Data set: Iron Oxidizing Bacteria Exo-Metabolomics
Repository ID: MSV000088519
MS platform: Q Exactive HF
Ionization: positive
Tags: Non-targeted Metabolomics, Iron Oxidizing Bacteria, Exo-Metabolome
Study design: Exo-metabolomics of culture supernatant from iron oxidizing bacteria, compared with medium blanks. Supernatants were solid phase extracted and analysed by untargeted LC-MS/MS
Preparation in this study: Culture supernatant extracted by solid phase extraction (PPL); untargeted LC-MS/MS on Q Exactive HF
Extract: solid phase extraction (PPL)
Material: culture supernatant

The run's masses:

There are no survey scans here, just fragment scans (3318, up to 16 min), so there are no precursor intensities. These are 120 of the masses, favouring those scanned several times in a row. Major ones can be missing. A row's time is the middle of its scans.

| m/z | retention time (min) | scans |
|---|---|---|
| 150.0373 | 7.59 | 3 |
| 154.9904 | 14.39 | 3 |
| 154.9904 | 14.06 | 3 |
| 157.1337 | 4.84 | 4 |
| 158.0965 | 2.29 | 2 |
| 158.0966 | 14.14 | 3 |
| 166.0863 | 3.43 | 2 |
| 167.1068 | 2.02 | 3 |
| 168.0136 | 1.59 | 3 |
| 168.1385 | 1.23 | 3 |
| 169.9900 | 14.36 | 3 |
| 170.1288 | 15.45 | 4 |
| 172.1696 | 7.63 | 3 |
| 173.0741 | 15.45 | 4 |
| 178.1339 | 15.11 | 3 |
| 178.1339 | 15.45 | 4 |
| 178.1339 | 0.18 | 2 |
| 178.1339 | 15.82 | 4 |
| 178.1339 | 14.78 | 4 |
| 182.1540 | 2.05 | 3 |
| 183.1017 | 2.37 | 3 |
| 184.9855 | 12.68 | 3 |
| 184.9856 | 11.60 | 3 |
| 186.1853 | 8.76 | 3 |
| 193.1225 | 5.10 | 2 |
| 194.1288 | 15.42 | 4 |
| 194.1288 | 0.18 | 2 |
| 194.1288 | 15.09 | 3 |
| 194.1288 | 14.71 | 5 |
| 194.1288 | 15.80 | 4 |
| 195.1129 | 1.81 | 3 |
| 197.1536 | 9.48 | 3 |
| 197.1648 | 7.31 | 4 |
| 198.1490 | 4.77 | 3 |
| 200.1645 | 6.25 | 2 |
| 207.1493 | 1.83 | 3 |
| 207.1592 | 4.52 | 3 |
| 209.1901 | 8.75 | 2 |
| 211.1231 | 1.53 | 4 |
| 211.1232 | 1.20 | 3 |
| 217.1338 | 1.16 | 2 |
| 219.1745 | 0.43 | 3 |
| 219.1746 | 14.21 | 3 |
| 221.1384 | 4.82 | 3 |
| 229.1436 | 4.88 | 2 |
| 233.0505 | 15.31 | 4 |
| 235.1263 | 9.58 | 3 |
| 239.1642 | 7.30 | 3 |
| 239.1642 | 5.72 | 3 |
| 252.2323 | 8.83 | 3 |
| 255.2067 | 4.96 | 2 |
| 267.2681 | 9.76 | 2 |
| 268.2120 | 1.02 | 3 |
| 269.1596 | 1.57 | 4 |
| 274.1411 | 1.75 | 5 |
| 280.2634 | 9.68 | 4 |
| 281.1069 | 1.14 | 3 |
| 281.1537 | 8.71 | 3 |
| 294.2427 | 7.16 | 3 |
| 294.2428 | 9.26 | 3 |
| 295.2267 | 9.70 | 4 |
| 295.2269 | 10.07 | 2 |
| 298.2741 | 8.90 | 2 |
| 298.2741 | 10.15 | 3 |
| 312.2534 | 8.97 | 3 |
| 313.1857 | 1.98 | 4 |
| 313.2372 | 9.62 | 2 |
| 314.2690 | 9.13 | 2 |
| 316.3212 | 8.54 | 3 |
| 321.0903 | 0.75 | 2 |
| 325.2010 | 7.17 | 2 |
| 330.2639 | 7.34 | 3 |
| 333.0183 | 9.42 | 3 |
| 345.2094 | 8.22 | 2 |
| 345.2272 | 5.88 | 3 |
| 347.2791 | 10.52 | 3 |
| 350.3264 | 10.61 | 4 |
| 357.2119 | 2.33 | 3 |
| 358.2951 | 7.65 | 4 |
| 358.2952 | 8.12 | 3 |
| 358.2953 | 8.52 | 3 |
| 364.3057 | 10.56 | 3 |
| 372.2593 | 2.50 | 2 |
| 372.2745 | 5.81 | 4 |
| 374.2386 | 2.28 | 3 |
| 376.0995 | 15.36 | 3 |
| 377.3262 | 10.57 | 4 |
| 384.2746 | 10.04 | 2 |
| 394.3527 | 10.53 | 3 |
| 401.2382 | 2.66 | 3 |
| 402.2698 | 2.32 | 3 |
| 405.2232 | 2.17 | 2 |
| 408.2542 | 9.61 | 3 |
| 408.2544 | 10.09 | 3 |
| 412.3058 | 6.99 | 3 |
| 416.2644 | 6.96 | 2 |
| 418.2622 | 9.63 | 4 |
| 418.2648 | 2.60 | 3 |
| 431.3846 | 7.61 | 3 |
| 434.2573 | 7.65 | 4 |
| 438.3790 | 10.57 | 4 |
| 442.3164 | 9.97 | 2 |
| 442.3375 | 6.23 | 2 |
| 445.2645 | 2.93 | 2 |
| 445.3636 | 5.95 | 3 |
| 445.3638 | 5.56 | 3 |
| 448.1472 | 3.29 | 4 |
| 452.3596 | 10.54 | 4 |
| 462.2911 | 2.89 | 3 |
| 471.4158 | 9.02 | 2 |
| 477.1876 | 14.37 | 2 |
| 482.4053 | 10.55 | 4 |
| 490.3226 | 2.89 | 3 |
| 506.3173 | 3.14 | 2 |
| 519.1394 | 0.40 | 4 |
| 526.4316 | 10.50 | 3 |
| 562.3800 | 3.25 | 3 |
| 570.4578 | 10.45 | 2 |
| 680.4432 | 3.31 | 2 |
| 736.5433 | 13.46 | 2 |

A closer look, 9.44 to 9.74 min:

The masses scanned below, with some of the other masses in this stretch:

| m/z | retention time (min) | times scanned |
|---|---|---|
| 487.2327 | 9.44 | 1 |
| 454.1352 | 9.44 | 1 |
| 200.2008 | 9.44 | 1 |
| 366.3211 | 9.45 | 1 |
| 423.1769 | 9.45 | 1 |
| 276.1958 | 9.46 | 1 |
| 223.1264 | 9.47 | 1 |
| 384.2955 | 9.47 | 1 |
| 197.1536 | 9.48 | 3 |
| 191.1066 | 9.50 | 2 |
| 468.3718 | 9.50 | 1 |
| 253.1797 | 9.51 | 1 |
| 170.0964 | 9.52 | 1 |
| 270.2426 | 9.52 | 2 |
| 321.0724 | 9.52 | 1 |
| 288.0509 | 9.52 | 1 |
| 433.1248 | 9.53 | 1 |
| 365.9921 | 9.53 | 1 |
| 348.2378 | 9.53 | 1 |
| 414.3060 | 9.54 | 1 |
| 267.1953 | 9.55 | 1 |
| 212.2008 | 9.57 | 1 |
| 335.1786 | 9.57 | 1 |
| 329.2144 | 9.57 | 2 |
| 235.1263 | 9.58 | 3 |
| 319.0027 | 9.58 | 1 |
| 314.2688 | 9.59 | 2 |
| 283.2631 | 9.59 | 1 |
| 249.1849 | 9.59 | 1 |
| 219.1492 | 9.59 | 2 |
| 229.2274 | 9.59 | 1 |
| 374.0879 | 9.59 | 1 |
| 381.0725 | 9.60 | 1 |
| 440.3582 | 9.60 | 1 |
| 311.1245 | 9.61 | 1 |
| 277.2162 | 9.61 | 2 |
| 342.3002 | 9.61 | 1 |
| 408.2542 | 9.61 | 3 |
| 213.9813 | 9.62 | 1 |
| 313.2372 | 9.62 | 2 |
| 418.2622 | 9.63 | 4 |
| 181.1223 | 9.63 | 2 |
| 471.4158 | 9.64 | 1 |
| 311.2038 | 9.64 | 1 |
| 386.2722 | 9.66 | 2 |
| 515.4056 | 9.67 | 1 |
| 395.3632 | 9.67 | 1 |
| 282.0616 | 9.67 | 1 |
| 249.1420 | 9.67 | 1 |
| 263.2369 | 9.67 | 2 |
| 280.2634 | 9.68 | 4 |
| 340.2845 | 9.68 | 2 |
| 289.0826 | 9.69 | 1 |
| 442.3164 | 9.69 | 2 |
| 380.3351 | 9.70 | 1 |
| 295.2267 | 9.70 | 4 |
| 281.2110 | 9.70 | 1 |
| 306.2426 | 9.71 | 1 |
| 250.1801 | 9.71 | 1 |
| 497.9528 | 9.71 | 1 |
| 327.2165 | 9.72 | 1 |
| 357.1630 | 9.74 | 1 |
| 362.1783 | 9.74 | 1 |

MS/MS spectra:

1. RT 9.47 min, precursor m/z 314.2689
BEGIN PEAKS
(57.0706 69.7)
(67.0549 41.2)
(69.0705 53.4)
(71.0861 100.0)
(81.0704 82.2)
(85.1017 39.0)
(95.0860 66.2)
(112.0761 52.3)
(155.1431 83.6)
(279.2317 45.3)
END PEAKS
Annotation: Ion formula C18H36NO3+; adduct and structure open.
Peak assignments: 155.1431 C10H19O+ (C8H17NO2 lost); 95.0860 C7H11+; 85.1017 C6H13+; 81.0704 C6H9+; 71.0861 C5H11+; 69.0705 C5H9+; 67.0549 C5H7+; 57.0706 C4H9+

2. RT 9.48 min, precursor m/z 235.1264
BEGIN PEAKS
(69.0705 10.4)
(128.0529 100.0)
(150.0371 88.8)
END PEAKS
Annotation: Ion C13H19N2S+, likely [M+H]+ of C13H18N2S; structure open.
Ranked candidates for C13H18N2S [M+H]+: CN(C(=S)N1CCCCC1)c1ccccc1 (in silico) 0.17; 2-(1-methyl-4-pyridinylidene)-1-piperidin-1-ylethanethione, CN1C=CC(=CC(=S)N2CCCCC2)C=C1 0.04; none of these 0.79
Peak assignments: 150.0371 C8H8NS+ (C5H11N lost); 128.0529 C6H10NS+ (C7H9N lost); 69.0705 C5H9+ (C8H10N2S lost)

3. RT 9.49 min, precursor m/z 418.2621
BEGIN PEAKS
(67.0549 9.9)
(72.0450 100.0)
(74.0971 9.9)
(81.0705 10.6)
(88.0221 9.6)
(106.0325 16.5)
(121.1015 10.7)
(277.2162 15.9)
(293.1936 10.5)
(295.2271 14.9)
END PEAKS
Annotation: Ion C21H40NO5S+, likely [M+H]+ of C21H39NO5S; structure open.
Peak assignments: 295.2271 C18H31O3+ (C3H9NO2S lost); 293.1936 C18H29OS+; 277.2162 C18H29O2+; 121.1015 C9H13+; 106.0325 C3H8NOS+; 88.0221 C3H6NS+; 81.0705 C6H9+; 74.0971 C4H12N+; 72.0450 C3H6NO+; 67.0549 C5H7+

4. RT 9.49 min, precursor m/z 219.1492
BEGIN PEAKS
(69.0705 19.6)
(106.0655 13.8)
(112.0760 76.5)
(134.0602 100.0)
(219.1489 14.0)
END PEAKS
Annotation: Ion C13H19N2O+, likely [M+H]+ of C13H18N2O; structure open.
Ranked candidates for C13H18N2O [M+H]+: N-methyl-N-phenylpiperidine-1-carboxamide, CN(C(=O)N1CCCCC1)c1ccccc1 0.16; none of these 0.84
Peak assignments: 219.1489 C13H19N2O+ precursor; 134.0602 C8H8NO+ (C5H11N lost); 112.0760 C6H10NO+ (C7H9N lost); 106.0655 C7H8N+ (C6H11NO lost); 69.0705 C5H9+ (C8H10N2O lost)

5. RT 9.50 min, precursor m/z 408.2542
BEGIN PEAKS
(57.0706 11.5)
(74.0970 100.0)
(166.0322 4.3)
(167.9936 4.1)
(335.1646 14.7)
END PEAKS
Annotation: By mass alone: 74.0970 C4H12N+. Formula candidates: C26H34NO3+, score 0.29. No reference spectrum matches.

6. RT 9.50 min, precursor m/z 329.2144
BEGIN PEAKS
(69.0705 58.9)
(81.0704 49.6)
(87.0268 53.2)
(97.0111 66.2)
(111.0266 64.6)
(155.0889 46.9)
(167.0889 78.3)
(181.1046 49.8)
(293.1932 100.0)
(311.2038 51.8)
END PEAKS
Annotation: Best ion formula, uncertain: C18H33O3S+.
Peak assignments: 181.1046 C11H17S+ (C7H16O3 lost); 167.0889 C10H15S+ (C8H18O3 lost); 155.0889 C9H15S+ (C9H18O3 lost); 111.0266 C6H7S+; 97.0111 C5H5S+; 87.0268 C4H7S+; 81.0704 C6H9+; 69.0705 C5H9+

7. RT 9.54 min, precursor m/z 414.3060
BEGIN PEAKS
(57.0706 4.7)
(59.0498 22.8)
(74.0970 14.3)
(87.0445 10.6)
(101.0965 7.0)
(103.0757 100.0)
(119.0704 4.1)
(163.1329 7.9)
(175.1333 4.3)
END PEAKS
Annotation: Best ion formula, uncertain: C19H44NO8+.
Peak assignments: 175.1333 C9H19O3+; 163.1329 C8H19O3+; 119.0704 C5H11O3+; 103.0757 C5H11O2+; 101.0965 C6H13O+; 87.0445 C4H7O2+; 59.0498 C3H7O+; 57.0706 C4H9+

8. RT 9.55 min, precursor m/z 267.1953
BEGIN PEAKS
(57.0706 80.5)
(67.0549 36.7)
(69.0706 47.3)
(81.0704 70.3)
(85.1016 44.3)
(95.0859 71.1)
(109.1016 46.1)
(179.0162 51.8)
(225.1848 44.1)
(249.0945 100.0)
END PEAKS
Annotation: Ion formula C16H27O3+; adduct and structure open.
Peak assignments: 225.1848 C14H25O2+ (C2H2O lost); 109.1016 C8H13+ (C8H14O3 lost); 95.0859 C7H11+ (C9H16O3 lost); 85.1016 C6H13+ (C10H14O3 lost); 81.0704 C6H9+ (C10H18O3 lost); 69.0706 C5H9+ (C11H18O3 lost); 67.0549 C5H7+; 57.0706 C4H9+

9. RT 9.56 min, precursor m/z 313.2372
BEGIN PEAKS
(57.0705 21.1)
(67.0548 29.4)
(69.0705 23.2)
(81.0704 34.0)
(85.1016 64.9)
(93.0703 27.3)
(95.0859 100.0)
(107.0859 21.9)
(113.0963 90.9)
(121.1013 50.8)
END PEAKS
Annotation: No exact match. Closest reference: FA 18:1;O2 ([M+H-H2O]+ 297.2424), shifted by +15.9949 (+O). Ion formula C18H33O4+. Most simply an extra oxygen (hydroxylated or oxidized form), position undetermined. The link is tentative.
Peak assignments: 121.1013 C9H13+ (C9H20O4 lost); 113.0963 C7H13O+; 107.0859 C8H11+; 95.0859 C7H11+; 93.0703 C7H9+; 85.1016 C6H13+; 81.0704 C6H9+; 69.0705 C5H9+; 67.0548 C5H7+; 57.0705 C4H9+

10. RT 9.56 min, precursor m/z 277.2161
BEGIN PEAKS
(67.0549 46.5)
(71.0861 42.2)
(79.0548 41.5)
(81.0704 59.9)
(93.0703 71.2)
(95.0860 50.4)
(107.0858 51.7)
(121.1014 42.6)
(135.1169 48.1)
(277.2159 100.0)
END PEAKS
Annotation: Ion formula C18H29O2+; adduct and structure open.
Peak assignments: 277.2159 C18H29O2+ precursor; 135.1169 C10H15+ (C8H14O2 lost); 121.1014 C9H13+ (C9H16O2 lost); 107.0858 C8H11+ (C10H18O2 lost); 95.0860 C7H11+ (C11H18O2 lost); 93.0703 C7H9+ (C11H20O2 lost); 81.0704 C6H9+ (C12H20O2 lost); 79.0548 C6H7+ (C12H22O2 lost); 71.0861 C5H11+; 67.0549 C5H7+

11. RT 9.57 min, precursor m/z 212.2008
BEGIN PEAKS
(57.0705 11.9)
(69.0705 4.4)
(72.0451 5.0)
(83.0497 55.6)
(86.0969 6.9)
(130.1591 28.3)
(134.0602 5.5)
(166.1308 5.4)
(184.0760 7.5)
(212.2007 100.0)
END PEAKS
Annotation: Ion C13H26NO+, likely [M+H]+ of C13H25NO; structure open.
Peak assignments: 212.2007 C13H26NO+ precursor; 130.1591 C8H20N+ (C5H6O lost); 86.0969 C5H12N+ (C8H14O lost); 83.0497 C5H7O+ (C8H19N lost); 72.0451 C3H6NO+ (C10H20 lost); 69.0705 C5H9+ (C8H17NO lost); 57.0705 C4H9+ (C9H17NO lost)

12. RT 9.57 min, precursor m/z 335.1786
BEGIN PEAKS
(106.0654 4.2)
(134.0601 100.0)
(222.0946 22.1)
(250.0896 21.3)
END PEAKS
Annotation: Best ion formula, uncertain: C18H27N2O2S+.
Ranked candidates for C18H26N2O2S [M+H]+: CC(C)C(SC(=O)N(C)c1ccccc1)C(=O)N1CCCCC1 (in silico) 0.11; none of these 0.89
Peak assignments: 250.0896 C13H16NO2S+ (C5H11N lost); 222.0946 C12H16NOS+ (C6H11NO lost); 134.0601 C8H8NO+; 106.0654 C7H8N+

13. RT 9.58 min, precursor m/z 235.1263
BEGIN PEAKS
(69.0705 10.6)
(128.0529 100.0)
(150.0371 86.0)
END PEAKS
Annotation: Ion C13H19N2S+, likely [M+H]+ of C13H18N2S; structure open.
Ranked candidates for C13H18N2S [M+H]+: CN(C(=S)N1CCCCC1)c1ccccc1 (in silico) 0.17; 2-(1-methyl-4-pyridinylidene)-1-piperidin-1-ylethanethione, CN1C=CC(=CC(=S)N2CCCCC2)C=C1 0.04; none of these 0.79
Peak assignments: 150.0371 C8H8NS+ (C5H11N lost); 128.0529 C6H10NS+ (C7H9N lost); 69.0705 C5H9+ (C8H10N2S lost)

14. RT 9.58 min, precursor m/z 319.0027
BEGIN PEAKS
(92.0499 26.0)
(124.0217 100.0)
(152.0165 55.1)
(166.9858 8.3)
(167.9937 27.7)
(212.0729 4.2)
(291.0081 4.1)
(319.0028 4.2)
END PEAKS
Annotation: Best ion formula, uncertain: C14H11N2OS3+.
Peak assignments: 319.0028 C14H11N2OS3+ precursor; 291.0081 C13H11N2S3+ (CO lost); 167.9937 C7H6NS2+ (C7H5NOS lost); 152.0165 C7H6NOS+ (C7H5NS2 lost); 124.0217 C6H6NS+ (C8H5NOS2 lost); 92.0499 C6H6N+

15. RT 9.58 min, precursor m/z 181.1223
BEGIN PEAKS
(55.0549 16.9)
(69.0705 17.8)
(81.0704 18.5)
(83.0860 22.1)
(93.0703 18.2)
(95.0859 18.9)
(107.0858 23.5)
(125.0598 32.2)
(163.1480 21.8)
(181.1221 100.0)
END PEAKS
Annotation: Ion C11H17O2+, likely [M+H]+ of C11H16O2; structure open.
Peak assignments: 181.1221 C11H17O2+ precursor; 125.0598 C7H9O2+ (C4H8 lost); 107.0858 C8H11+ (C3H6O2 lost); 95.0859 C7H11+ (C4H6O2 lost); 93.0703 C7H9+ (C4H8O2 lost); 83.0860 C6H11+ (C5H6O2 lost); 81.0704 C6H9+ (C5H8O2 lost); 69.0705 C5H9+ (C6H8O2 lost); 55.0549 C4H7+ (C7H10O2 lost)

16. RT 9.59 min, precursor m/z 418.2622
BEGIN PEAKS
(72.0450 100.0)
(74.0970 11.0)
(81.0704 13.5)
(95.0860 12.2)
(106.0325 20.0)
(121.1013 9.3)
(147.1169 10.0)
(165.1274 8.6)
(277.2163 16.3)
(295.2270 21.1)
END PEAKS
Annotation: Ion C21H40NO5S+, likely [M+H]+ of C21H39NO5S; structure open.
Peak assignments: 295.2270 C18H31O3+ (C3H9NO2S lost); 277.2163 C18H29O2+; 165.1274 C11H17O+; 147.1169 C11H15+; 121.1013 C9H13+; 106.0325 C3H8NOS+; 95.0860 C7H11+; 81.0704 C6H9+; 74.0970 C4H12N+; 72.0450 C3H6NO+

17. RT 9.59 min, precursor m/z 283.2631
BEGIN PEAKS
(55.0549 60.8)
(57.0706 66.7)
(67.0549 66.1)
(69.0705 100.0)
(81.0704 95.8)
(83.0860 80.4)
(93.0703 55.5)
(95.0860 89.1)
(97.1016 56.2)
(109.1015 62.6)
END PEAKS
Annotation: Ion C18H35O2+, likely [M+H]+ of C18H34O2; structure open.
Peak assignments: 109.1015 C8H13+ (C10H22O2 lost); 97.1016 C7H13+ (C11H22O2 lost); 95.0860 C7H11+ (C11H24O2 lost); 93.0703 C7H9+; 83.0860 C6H11+; 81.0704 C6H9+; 69.0705 C5H9+; 67.0549 C5H7+; 57.0706 C4H9+; 55.0549 C4H7+

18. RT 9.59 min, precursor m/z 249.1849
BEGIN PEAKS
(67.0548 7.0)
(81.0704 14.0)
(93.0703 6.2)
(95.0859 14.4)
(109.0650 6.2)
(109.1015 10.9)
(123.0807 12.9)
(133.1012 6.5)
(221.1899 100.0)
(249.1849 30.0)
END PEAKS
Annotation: Ion formula C16H25O2+; adduct and structure open.
Peak assignments: 249.1849 C16H25O2+ precursor; 221.1899 C15H25O+ (CO lost); 133.1012 C10H13+ (C6H12O2 lost); 123.0807 C8H11O+ (C8H14O lost); 109.1015 C8H13+ (C8H12O2 lost); 109.0650 C7H9O+ (C9H16O lost); 95.0859 C7H11+ (C9H14O2 lost); 93.0703 C7H9+ (C9H16O2 lost); 81.0704 C6H9+ (C10H16O2 lost); 67.0548 C5H7+ (C11H18O2 lost)

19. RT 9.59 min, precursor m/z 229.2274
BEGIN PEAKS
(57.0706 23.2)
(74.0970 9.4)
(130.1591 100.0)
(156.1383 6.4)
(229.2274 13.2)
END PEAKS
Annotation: Appears at about the same time as scan 11, and the two masses fit one molecule, C13H25NO, as [M+H]+ there and [M+NH4]+ here. So this ion is probably C13H29N2O+.
Ranked candidates for C13H28N2O [M+H]+: 1,1,3-tributylurea, CCCCNC(=O)N(CCCC)CCCC 0.28; none of these 0.72
Peak assignments: 229.2274 C13H29N2O+ precursor; 156.1383 C9H18NO+ (C4H11N lost); 130.1591 C8H20N+ (C5H9NO lost); 74.0970 C4H12N+ (C9H17NO lost); 57.0706 C4H9+ (C9H20N2O lost)

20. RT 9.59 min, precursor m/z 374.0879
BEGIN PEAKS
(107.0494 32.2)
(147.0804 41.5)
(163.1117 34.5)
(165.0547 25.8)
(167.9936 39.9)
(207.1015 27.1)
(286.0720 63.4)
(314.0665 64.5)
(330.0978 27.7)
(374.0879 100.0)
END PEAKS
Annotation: Neutral losses: CO2 to 330.0978, C2H4O2 to 314.0665. Formula candidates: C18H16NO8+, score 0.87. If right, neutral C18H15NO8, [M+H]+. Assuming C18H16NO8+: fragment formulas: 330.0978 C17H16NO6+, 314.0665 C16H12NO6+, 286.0720 C15H12NO5+, 165.0547 C9H9O3+, 147.0804 C10H11O+, 107.0494 C7H7O+. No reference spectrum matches.

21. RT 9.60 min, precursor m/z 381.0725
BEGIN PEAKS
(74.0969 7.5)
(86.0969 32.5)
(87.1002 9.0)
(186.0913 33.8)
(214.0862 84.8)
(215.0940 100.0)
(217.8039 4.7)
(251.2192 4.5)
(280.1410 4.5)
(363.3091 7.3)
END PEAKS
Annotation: Formula candidates: C17H13ClF3N4O+, score 0.54. If right, neutral C17H12ClF3N4O, [M+H]+. Assuming C17H13ClF3N4O+: fragment formulas: 215.0940 C11H11N4O+, 186.0913 C12H12NO+. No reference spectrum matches.

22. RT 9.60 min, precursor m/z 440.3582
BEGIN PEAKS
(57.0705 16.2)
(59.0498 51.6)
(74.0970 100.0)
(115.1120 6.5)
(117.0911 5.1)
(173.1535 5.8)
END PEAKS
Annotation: By mass alone: 117.0911 C6H13O2+, 115.1120 C7H15O+, 74.0970 C4H12N+, 59.0498 C3H7O+, 57.0705 C4H9+. Formula: undetermined. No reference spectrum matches.

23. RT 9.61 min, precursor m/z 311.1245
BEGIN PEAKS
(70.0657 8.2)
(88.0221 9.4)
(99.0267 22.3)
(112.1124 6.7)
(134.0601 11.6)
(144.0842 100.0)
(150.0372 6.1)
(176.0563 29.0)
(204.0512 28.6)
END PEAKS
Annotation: Formula candidates: C15H23N2OS2+, score 0.56. If right, neutral C15H22N2OS2, [M+H]+. Assuming C15H23N2OS2+: assigned ions: 204.0512 C8H14NOS2+, 176.0563 C7H14NS2+, 150.0372 C8H8NS+, 144.0842 C7H14NS+, 134.0601 C8H8NO+, 112.1124 C7H14N+, 99.0267 C5H7S+, 88.0221 C3H6NS+, 70.0657 C4H8N+. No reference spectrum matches.

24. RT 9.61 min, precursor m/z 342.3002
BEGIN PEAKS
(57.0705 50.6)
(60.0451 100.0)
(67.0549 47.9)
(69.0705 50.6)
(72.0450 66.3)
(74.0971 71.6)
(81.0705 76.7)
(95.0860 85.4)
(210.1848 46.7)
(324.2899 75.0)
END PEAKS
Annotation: Ion C20H40NO3+, likely [M+H]+ of C20H39NO3; structure open.
Peak assignments: 324.2899 C20H38NO2+ (H2O lost); 95.0860 C7H11+; 81.0705 C6H9+; 74.0971 C4H12N+; 72.0450 C3H6NO+; 69.0705 C5H9+; 67.0549 C5H7+; 60.0451 C2H6NO+; 57.0705 C4H9+

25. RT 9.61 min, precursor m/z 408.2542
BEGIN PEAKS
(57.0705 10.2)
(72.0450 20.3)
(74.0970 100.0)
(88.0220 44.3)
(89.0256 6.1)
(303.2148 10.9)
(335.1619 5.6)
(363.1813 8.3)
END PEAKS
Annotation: By mass alone: 74.0970 C4H12N+, 72.0450 C3H6NO+, 57.0705 C4H9+. Formula: undetermined. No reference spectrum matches.

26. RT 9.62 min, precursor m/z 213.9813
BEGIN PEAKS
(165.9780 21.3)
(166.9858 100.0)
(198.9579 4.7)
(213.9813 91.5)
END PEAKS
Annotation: [M+H]+ of C8H7NS3; best candidate, uncertain: 2-(methyldisulfanyl)-1,3-benzothiazole, CSSc1nc2ccccc2s1.
Ranked candidates for C8H7NS3 [M+H]+: 2-(methyldisulfanyl)-1,3-benzothiazole, CSSc1nc2ccccc2s1 0.54; none of these 0.46
Peak assignments: 213.9813 C8H8NS3+ precursor; 166.9858 C7H5NS2+•; 165.9780 C7H4NS2+ (CH4S lost)

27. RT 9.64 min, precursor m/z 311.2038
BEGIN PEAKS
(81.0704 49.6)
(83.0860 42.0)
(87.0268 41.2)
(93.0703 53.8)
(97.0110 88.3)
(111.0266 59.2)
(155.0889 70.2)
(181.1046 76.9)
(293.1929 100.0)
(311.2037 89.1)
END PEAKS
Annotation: Best ion formula, uncertain: C18H31O2S+.
Peak assignments: 311.2037 C18H31O2S+ precursor; 181.1046 C11H17S+ (C7H14O2 lost); 155.0889 C9H15S+ (C9H16O2 lost); 111.0266 C6H7S+; 97.0110 C5H5S+; 93.0703 C7H9+; 87.0268 C4H7S+; 83.0860 C6H11+; 81.0704 C6H9+

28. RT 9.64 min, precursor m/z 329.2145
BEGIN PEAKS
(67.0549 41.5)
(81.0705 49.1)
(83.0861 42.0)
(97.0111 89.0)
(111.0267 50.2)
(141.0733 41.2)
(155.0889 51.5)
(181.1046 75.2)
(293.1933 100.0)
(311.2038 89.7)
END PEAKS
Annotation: Best ion formula, uncertain: C18H33O3S+.
Peak assignments: 181.1046 C11H17S+ (C7H16O3 lost); 155.0889 C9H15S+ (C9H18O3 lost); 141.0733 C8H13S+ (C10H20O3 lost); 111.0267 C6H7S+; 97.0111 C5H5S+; 83.0861 C6H11+; 81.0705 C6H9+; 67.0549 C5H7+

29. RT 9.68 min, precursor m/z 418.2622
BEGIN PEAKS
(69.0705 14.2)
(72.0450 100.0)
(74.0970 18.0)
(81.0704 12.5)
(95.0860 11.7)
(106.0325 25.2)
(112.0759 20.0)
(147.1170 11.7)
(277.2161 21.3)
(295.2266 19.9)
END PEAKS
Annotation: Ion C21H40NO5S+, likely [M+H]+ of C21H39NO5S; structure open.
Peak assignments: 147.1170 C11H15+; 112.0759 C6H10NO+; 106.0325 C3H8NOS+; 95.0860 C7H11+; 81.0704 C6H9+; 74.0970 C4H12N+; 72.0450 C3H6NO+; 69.0705 C5H9+

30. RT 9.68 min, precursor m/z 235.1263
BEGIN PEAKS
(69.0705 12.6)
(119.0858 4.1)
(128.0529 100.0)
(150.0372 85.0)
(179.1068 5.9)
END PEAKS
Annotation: Ion C13H19N2S+, likely [M+H]+ of C13H18N2S; structure open.
Ranked candidates for C13H18N2S [M+H]+: CN(C(=S)N1CCCCC1)c1ccccc1 (in silico) 0.17; 2-(1-methyl-4-pyridinylidene)-1-piperidin-1-ylethanethione, CN1C=CC(=CC(=S)N2CCCCC2)C=C1 0.04; none of these 0.79
Peak assignments: 150.0372 C8H8NS+ (C5H11N lost); 128.0529 C6H10NS+ (C7H9N lost); 119.0858 C9H11+ (C4H8N2S lost); 69.0705 C5H9+ (C8H10N2S lost)

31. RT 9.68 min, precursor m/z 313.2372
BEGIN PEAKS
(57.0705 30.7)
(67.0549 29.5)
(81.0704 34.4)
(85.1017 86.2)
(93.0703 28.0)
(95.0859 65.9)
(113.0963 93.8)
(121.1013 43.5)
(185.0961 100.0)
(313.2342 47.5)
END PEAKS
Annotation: Ion formula C18H33O4+; adduct and structure open.
Peak assignments: 121.1013 C9H13+ (C9H20O4 lost); 113.0963 C7H13O+; 95.0859 C7H11+; 93.0703 C7H9+; 85.1017 C6H13+; 81.0704 C6H9+; 67.0549 C5H7+; 57.0705 C4H9+

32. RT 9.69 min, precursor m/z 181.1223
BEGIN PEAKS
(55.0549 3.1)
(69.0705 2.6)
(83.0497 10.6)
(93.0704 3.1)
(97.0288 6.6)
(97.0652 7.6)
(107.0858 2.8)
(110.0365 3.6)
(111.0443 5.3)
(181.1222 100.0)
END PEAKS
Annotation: Ion C11H17O2+, likely [M+H]+ of C11H16O2; structure open.
Peak assignments: 181.1222 C11H17O2+ precursor; 111.0443 C6H7O2+ (C5H10 lost); 110.0365 C6H6O2+•; 107.0858 C8H11+ (C3H6O2 lost); 97.0652 C6H9O+ (C5H8O lost); 97.0288 C5H5O2+ (C6H12 lost); 93.0704 C7H9+ (C4H8O2 lost); 83.0497 C5H7O+ (C6H10O lost); 69.0705 C5H9+ (C6H8O2 lost); 55.0549 C4H7+ (C7H10O2 lost)

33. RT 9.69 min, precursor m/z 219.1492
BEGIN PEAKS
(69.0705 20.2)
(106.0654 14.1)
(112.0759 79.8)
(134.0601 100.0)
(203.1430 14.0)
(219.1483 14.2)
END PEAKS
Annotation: Ion C13H19N2O+, likely [M+H]+ of C13H18N2O; structure open.
Ranked candidates for C13H18N2O [M+H]+: N-methyl-N-phenylpiperidine-1-carboxamide, CN(C(=O)N1CCCCC1)c1ccccc1 0.16; none of these 0.84
Peak assignments: 219.1483 C13H19N2O+ precursor; 134.0601 C8H8NO+ (C5H11N lost); 112.0759 C6H10NO+ (C7H9N lost); 106.0654 C7H8N+ (C6H11NO lost); 69.0705 C5H9+ (C8H10N2O lost)

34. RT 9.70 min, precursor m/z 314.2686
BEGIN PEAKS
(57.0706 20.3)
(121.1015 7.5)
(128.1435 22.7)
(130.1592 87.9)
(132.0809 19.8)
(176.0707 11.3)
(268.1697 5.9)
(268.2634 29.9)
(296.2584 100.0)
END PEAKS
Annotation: Ion C18H36NO3+, likely [M+H]+ of C18H35NO3; structure open.
Ranked candidates for C18H35NO3 [M+H]+: CCCCN(CCCC)C(=O)CCCCCCCCC(=O)O (in silico) 0.16; 10-(octylamino)-10-oxodecanoic acid, CCCCCCCCNC(=O)CCCCCCCCC(=O)O 0.11; none of these 0.73
Peak assignments: 296.2584 C18H34NO2+ (H2O lost); 268.2634 C17H34NO+ (CH2O2 lost); 132.0809 C9H10N+; 130.1592 C8H20N+ (C10H16O3 lost); 128.1435 C8H18N+ (C10H18O3 lost); 121.1015 C9H13+; 57.0706 C4H9+

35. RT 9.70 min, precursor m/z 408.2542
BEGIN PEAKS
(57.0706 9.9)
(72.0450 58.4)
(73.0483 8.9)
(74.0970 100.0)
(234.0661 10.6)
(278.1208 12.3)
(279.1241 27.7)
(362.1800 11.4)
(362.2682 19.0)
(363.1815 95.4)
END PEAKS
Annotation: Best ion formula, uncertain: C21H39NNaO3S+. Another ion of the same compound would help confirm this.
Peak assignments: 362.2682 C20H37NNaO3+ (CH2S lost); 74.0970 C4H12N+; 72.0450 C3H6NO+; 57.0706 C4H9+

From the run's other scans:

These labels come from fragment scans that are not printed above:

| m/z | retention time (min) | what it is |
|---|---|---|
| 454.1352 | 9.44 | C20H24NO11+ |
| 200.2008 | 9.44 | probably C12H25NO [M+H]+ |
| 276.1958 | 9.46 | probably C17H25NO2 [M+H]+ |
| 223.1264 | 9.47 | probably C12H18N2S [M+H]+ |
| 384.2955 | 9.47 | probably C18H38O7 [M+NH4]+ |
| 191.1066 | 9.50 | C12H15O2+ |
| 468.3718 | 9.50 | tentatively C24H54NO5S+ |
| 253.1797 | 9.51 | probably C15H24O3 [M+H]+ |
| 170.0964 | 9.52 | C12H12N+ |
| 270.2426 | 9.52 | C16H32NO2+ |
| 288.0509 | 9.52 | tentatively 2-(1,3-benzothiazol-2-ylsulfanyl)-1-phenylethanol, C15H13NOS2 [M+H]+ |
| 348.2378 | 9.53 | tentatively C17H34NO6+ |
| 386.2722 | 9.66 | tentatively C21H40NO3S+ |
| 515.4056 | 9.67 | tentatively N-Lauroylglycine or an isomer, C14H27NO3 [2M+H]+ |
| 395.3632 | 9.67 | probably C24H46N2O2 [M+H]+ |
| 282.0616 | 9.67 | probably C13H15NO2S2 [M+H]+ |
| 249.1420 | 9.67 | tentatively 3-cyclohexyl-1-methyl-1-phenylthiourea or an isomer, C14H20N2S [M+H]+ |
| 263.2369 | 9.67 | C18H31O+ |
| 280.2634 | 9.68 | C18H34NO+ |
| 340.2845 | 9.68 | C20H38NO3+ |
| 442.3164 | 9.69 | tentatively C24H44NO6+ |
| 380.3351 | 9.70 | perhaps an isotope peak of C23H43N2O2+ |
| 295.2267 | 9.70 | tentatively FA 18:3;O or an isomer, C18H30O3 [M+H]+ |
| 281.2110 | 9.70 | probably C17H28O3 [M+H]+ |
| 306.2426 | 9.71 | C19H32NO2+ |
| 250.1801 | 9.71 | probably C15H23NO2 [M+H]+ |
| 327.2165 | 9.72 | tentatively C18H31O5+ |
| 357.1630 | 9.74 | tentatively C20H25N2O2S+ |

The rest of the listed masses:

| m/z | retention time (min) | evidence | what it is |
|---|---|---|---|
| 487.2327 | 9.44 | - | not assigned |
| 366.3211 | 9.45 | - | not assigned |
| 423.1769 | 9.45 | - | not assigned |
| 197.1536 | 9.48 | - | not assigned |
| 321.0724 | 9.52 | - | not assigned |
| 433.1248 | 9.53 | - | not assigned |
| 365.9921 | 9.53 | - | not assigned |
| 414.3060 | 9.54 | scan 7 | tentatively C19H44NO8+ |
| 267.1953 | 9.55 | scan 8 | C16H27O3+ |
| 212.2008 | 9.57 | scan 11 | probably C13H25NO [M+H]+ |
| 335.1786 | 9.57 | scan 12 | tentatively C18H27N2O2S+ |
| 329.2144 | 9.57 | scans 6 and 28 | tentatively C18H33O3S+ |
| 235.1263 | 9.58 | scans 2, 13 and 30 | probably C13H18N2S [M+H]+ |
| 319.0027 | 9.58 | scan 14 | tentatively C14H11N2OS3+ |
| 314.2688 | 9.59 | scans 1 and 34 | probably C18H35NO3 [M+H]+ |
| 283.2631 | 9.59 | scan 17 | probably C18H34O2 [M+H]+ |
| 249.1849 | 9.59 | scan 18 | C16H25O2+ |
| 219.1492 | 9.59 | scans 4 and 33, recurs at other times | probably C13H18N2O [M+H]+ (perhaps background, or a peak's tail) |
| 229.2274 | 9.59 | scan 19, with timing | probably [M+NH4]+ of the molecule that gives 212.2008 (C13H25NO) |
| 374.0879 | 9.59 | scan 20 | not assigned |
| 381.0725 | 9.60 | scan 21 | not assigned |
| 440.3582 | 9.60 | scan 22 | not assigned |
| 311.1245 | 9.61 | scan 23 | not assigned |
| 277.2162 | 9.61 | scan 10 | C18H29O2+ |
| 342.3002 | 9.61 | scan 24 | probably C20H39NO3 [M+H]+ |
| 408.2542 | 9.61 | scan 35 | tentatively C21H39NNaO3S+ |
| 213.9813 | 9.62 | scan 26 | tentatively 2-(methyldisulfanyl)-1,3-benzothiazole, C8H7NS3 [M+H]+, usually a lab contaminant |
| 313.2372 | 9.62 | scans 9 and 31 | C18H33O4+ |
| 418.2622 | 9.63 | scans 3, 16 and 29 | probably C21H39NO5S [M+H]+ |
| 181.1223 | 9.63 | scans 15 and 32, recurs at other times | probably C11H16O2 [M+H]+ (perhaps background, or a peak's tail) |
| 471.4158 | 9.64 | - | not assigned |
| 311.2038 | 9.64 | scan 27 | tentatively C18H31O2S+ |
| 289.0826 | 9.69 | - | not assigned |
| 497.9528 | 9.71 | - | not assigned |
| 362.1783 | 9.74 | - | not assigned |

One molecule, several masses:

- At 9.57 min, 2 masses probably come from one molecule, C13H25NO: 212.2008 [M+H]+ and 229.2274 [M+NH4]+.